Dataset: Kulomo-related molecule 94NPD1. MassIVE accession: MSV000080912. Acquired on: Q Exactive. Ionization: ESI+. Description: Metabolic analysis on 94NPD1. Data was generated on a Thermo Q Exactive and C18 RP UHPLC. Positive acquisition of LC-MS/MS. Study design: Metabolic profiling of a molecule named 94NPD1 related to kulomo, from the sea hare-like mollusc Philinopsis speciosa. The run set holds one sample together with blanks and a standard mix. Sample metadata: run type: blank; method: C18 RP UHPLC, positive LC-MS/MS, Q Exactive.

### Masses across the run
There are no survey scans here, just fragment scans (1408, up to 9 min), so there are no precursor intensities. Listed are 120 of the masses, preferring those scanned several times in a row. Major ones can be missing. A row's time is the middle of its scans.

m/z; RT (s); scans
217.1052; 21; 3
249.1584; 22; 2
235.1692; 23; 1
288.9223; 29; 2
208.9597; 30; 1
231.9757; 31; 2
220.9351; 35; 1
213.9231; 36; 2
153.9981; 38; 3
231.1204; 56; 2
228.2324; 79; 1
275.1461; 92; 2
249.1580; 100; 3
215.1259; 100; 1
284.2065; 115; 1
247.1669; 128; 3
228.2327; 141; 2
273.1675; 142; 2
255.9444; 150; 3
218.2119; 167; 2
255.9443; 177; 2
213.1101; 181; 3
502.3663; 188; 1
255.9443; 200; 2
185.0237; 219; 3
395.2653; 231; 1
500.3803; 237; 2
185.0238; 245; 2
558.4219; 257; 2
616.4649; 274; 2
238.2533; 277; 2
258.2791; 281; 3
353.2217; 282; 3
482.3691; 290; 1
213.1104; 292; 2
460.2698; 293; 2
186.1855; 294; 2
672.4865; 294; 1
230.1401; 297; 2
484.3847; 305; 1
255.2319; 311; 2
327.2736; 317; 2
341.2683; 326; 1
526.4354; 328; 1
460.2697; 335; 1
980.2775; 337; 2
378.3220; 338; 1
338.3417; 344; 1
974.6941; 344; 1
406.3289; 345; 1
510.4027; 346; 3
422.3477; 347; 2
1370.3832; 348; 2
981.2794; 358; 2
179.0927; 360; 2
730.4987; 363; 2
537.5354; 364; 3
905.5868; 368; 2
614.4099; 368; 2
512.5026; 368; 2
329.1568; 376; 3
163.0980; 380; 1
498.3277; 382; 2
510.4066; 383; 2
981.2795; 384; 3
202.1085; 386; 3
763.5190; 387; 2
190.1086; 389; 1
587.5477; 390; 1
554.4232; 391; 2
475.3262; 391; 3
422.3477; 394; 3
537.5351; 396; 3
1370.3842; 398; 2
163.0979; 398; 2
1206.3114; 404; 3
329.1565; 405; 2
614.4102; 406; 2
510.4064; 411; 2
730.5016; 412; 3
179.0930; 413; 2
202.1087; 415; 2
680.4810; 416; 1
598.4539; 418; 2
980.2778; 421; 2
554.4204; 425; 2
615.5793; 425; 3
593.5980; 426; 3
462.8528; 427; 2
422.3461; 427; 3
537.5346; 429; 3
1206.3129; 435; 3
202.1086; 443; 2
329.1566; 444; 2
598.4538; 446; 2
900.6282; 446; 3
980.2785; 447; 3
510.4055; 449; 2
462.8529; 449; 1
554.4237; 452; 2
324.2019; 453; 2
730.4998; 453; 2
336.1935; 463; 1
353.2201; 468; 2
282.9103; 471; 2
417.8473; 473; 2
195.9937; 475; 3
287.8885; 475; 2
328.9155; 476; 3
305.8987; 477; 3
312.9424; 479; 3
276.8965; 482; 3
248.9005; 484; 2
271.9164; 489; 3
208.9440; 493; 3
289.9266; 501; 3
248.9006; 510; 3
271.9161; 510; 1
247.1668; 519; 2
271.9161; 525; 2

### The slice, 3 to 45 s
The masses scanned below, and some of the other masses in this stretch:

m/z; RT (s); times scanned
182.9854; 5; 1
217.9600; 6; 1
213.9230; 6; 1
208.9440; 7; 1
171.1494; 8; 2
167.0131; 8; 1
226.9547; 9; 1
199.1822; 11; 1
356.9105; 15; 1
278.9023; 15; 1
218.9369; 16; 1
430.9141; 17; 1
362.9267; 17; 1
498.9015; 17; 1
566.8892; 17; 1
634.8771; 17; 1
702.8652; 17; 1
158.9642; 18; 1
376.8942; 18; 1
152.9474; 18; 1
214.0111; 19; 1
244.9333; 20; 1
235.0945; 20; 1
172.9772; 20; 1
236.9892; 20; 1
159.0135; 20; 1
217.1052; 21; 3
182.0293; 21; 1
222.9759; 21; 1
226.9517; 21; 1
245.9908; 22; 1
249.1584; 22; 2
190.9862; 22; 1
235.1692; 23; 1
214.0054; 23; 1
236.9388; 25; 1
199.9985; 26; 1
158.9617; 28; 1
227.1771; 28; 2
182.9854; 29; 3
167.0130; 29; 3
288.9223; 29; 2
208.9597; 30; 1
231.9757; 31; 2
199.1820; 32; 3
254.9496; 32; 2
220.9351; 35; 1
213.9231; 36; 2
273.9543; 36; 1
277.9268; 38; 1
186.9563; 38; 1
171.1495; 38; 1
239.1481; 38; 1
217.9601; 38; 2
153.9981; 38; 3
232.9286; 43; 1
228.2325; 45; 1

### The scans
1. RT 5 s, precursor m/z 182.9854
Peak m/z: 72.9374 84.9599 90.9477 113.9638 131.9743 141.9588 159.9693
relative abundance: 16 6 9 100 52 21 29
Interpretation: Reads as inorganic or metal-containing ion.

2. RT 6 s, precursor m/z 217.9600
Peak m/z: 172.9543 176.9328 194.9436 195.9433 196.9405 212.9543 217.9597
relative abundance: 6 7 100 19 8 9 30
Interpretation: Reads as inorganic or metal-containing ion.

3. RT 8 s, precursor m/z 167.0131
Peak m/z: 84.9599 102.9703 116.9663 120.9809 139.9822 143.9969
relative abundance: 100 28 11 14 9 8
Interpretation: Reads as inorganic or metal-containing ion.

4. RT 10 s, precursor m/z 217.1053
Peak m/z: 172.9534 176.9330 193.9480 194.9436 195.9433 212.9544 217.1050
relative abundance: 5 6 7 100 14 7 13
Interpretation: Reads as inorganic or metal-containing ion.

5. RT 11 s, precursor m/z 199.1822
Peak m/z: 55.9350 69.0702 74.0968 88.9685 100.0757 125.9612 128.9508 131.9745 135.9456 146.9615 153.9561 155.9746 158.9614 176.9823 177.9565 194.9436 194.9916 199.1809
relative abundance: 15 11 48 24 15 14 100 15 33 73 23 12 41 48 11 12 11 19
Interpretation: Likely formula C11H22N2O ([M+H]+, ion C11H23N2O+). Much of the strong signal is not assigned to this ion.

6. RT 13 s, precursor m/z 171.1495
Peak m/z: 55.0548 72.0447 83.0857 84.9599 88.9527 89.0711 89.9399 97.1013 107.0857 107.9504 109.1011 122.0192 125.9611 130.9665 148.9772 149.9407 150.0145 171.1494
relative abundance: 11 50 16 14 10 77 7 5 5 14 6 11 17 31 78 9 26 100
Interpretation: Composition C9H19N2O+; not identified further.

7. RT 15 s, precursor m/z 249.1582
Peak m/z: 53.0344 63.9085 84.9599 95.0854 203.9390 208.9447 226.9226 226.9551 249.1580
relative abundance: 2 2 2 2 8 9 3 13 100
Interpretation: Reads as inorganic or metal-containing ion.

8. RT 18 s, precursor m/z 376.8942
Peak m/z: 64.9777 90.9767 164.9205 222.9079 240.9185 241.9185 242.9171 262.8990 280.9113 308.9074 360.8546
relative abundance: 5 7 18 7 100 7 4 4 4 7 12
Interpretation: Reads as inorganic or metal-containing ion.

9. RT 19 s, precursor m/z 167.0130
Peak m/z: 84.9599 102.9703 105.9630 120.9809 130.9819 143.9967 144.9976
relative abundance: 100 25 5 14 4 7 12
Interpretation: Reads as inorganic or metal-containing ion.

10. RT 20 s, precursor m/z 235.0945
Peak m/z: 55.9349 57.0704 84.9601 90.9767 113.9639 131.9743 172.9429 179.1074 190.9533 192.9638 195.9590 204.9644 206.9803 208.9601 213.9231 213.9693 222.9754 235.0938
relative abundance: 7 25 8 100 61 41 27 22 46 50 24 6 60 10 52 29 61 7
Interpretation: Tentative composition C11H16NaO4+. The call may need more than this one scan. Much of the strong signal is not assigned to this ion.

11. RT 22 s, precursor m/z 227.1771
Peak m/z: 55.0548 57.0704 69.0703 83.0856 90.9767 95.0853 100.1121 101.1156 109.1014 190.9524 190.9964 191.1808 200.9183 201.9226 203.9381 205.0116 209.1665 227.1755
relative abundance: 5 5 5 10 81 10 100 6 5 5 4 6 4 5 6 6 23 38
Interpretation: Tentatively 1,8-diazacyclotetradecane-2,7-dione, O=C1CCCCC(=O)NCCCCCCN1 (C12H22N2O2, [M+H]+). A better scan would help confirm this.
Peak assignments: 55.0548 = C4H7+ loss of C8H16N2O2 | 57.0704 = C4H9+ loss of C8H14N2O2 | 69.0703 = C5H9+ loss of C7H14N2O2 | 83.0856 = C6H11+ loss of C6H12N2O2 | 95.0853 = C7H11+ loss of C5H12N2O2 | 100.1121 = C6H14N+ loss of C6H9NO2 | 109.1014 = C8H13+ loss of C4H10N2O2 | 209.1665 = C12H21N2O+ loss of H2O | 227.1755 = C12H23N2O2+ precursor
Possible structures for C12H22N2O2 [M+H]+ (probability): 1,8-diazacyclotetradecane-2,7-dione, O=C1CCCCC(=O)NCCCCCCN1: 58% | other: 42%

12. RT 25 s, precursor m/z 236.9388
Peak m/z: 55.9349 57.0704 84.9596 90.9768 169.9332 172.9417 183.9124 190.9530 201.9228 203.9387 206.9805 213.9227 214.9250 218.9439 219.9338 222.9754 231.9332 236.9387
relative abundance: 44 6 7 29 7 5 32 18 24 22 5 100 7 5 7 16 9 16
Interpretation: Reads as inorganic or metal-containing ion.

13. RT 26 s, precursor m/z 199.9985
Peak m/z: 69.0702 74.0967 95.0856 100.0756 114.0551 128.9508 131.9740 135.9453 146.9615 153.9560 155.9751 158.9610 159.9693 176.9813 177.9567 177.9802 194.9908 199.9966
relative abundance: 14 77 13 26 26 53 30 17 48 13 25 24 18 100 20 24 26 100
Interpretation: Reads as inorganic or metal-containing ion.

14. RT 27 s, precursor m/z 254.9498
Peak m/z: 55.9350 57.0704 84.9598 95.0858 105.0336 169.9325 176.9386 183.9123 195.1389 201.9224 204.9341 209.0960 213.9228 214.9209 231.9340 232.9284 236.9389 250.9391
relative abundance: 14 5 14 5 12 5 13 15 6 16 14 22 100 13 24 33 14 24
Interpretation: Reads as inorganic or metal-containing ion.

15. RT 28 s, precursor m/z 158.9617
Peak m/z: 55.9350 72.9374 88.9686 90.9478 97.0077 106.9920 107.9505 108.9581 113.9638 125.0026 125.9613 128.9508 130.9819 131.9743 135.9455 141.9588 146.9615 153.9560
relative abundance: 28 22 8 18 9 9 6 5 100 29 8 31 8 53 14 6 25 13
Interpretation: Reads as salt cluster ion.

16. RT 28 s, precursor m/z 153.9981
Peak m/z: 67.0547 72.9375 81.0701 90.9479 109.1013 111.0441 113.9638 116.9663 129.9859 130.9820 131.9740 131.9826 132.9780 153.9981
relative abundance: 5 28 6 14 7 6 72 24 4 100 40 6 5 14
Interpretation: Reads as inorganic or metal-containing ion. A better scan would help confirm this.

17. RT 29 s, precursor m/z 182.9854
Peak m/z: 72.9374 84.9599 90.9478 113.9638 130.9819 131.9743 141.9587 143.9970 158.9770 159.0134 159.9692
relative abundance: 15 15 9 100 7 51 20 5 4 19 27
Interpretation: Reads as inorganic or metal-containing ion.

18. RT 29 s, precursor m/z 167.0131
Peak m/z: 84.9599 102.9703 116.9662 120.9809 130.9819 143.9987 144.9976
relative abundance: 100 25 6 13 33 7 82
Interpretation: Reads as inorganic or metal-containing ion.

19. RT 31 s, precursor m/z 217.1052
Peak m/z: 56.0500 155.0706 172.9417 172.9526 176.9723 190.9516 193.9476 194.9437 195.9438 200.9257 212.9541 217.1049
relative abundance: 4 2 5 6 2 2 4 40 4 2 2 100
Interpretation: Reads as inorganic or metal-containing ion. A better scan would help confirm this.

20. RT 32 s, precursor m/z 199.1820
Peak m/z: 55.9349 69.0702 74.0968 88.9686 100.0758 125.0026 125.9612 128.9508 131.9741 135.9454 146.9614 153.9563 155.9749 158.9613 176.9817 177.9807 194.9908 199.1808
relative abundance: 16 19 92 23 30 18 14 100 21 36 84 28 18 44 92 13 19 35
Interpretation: Likely formula C11H22N2O ([M+H]+, ion C11H23N2O+). Much of the strong signal is not assigned to this ion.

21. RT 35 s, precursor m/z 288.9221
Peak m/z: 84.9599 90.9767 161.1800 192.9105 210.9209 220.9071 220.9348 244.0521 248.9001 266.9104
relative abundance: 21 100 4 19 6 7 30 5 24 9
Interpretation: Reads as inorganic or metal-containing ion.

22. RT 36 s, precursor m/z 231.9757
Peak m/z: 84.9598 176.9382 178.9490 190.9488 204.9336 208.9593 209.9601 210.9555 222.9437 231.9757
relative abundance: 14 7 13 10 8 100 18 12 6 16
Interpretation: Reads as inorganic or metal-containing ion.

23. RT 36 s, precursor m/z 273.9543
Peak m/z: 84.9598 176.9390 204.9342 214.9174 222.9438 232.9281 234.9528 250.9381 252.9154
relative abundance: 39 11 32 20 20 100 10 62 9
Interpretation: Reads as inorganic or metal-containing ion.

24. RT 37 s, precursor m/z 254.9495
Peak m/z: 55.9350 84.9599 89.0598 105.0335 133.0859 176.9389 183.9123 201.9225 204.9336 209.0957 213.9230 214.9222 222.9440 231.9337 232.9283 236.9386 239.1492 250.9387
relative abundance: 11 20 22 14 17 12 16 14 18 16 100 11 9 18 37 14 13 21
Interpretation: Reads as inorganic or metal-containing ion.

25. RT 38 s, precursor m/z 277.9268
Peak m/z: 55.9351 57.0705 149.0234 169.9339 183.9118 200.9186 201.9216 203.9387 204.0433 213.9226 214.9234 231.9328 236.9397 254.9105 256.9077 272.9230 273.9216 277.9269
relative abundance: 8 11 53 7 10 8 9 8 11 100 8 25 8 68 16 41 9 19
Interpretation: Reads as inorganic or metal-containing ion.

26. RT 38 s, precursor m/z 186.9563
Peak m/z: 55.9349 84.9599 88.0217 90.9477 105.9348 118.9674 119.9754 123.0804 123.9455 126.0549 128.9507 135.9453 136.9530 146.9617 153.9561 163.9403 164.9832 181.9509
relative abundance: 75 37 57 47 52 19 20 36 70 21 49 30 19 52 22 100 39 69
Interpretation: Reads as inorganic or metal-containing ion.

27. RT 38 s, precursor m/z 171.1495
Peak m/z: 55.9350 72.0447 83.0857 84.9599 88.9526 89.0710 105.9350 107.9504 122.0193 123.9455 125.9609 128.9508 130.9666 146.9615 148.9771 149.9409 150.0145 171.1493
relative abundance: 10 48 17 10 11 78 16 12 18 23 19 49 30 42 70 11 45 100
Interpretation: Tentative composition C9H19N2O+. A better scan would help confirm this. Much of the strong signal is not assigned to this ion.

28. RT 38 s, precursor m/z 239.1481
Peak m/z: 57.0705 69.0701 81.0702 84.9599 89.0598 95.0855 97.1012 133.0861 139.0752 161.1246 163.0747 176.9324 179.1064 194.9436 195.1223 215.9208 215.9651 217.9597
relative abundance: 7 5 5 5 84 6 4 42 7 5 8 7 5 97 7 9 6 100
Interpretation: Likely pentaethylene glycol, OCCOCCOCCOCCOCCO (C10H22O6, [M+H]+). Much of the strong signal is not assigned to this ion.

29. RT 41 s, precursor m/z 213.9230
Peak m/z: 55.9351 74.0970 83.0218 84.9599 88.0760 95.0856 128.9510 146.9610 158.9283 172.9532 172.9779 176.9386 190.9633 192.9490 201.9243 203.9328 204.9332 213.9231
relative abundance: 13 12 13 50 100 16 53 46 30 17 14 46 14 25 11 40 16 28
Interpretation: Reads as inorganic or metal-containing ion. A better scan would help confirm this.

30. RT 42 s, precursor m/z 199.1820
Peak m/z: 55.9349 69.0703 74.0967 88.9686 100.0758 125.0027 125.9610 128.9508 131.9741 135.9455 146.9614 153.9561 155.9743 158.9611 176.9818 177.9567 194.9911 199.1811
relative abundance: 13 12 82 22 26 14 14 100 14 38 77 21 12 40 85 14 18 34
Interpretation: Likely formula C11H22N2O ([M+H]+, ion C11H23N2O+). Much of the strong signal is not assigned to this ion.

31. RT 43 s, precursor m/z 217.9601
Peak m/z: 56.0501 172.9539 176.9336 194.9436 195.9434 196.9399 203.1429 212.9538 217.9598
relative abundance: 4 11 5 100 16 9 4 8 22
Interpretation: Reads as inorganic or metal-containing ion.

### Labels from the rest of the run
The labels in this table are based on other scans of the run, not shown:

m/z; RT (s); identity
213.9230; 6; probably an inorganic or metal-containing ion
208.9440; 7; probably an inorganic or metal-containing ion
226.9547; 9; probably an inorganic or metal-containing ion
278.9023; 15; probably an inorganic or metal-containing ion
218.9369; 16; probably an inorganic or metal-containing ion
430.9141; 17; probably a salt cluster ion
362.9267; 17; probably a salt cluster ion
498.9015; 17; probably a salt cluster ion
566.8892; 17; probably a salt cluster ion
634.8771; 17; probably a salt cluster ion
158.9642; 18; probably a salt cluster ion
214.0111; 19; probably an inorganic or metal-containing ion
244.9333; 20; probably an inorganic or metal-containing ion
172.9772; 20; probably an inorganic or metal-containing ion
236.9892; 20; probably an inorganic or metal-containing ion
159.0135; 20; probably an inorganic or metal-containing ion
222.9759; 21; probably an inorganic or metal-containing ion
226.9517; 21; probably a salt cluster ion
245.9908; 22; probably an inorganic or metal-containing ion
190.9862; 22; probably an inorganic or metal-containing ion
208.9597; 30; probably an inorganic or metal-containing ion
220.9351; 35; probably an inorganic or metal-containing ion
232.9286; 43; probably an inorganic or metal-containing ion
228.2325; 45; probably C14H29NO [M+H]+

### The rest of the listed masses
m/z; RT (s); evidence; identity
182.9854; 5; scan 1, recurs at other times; probably an inorganic or metal-containing ion (perhaps background, or a peak's tail)
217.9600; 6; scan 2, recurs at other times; probably an inorganic or metal-containing ion (perhaps background, or a peak's tail)
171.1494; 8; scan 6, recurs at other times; probably C9H19N2O+ (perhaps background, or a peak's tail)
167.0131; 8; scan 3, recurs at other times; probably an inorganic or metal-containing ion (perhaps background, or a peak's tail)
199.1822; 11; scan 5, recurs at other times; probably C11H22N2O [M+H]+ (the spectrum may be mixed) (perhaps background, or a peak's tail)
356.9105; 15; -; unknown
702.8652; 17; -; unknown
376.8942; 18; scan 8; probably an inorganic or metal-containing ion
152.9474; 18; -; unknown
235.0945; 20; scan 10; tentatively C11H16NaO4+ (the spectrum may be mixed)
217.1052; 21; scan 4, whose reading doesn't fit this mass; unknown
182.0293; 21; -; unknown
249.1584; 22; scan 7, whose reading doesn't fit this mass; unknown
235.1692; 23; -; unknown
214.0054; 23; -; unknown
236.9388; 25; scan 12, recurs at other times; probably an inorganic or metal-containing ion (perhaps background, or a peak's tail)
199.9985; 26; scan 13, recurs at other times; probably an inorganic or metal-containing ion (perhaps background, or a peak's tail)
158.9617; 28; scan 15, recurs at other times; probably a salt cluster ion (perhaps background, or a peak's tail)
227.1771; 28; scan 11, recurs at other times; tentatively 1,8-diazacyclotetradecane-2,7-dione, C12H22N2O2 [M+H]+, usually a lab contaminant (perhaps background, or a peak's tail)
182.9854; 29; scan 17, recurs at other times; probably an inorganic or metal-containing ion (perhaps background, or a peak's tail)
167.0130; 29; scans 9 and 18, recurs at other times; probably an inorganic or metal-containing ion (perhaps background, or a peak's tail)
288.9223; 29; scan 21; probably an inorganic or metal-containing ion
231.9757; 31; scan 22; probably an inorganic or metal-containing ion
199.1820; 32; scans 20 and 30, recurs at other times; probably C11H22N2O [M+H]+ (the spectrum may be mixed) (perhaps background, or a peak's tail)
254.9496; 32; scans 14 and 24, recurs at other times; probably an inorganic or metal-containing ion (perhaps background, or a peak's tail)
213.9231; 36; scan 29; probably an inorganic or metal-containing ion
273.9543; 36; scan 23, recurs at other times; probably an inorganic or metal-containing ion (perhaps background, or a peak's tail)
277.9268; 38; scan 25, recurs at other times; probably an inorganic or metal-containing ion (perhaps background, or a peak's tail)
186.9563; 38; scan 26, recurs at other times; probably an inorganic or metal-containing ion (perhaps background, or a peak's tail)
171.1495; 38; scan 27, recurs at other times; tentatively C9H19N2O+ (the spectrum may be mixed) (perhaps background, or a peak's tail)
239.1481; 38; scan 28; likely pentaethylene glycol, C10H22O6 [M+H]+ (the spectrum may be mixed), usually a lab contaminant
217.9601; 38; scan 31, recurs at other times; probably an inorganic or metal-containing ion (perhaps background, or a peak's tail)
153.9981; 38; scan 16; probably an inorganic or metal-containing ion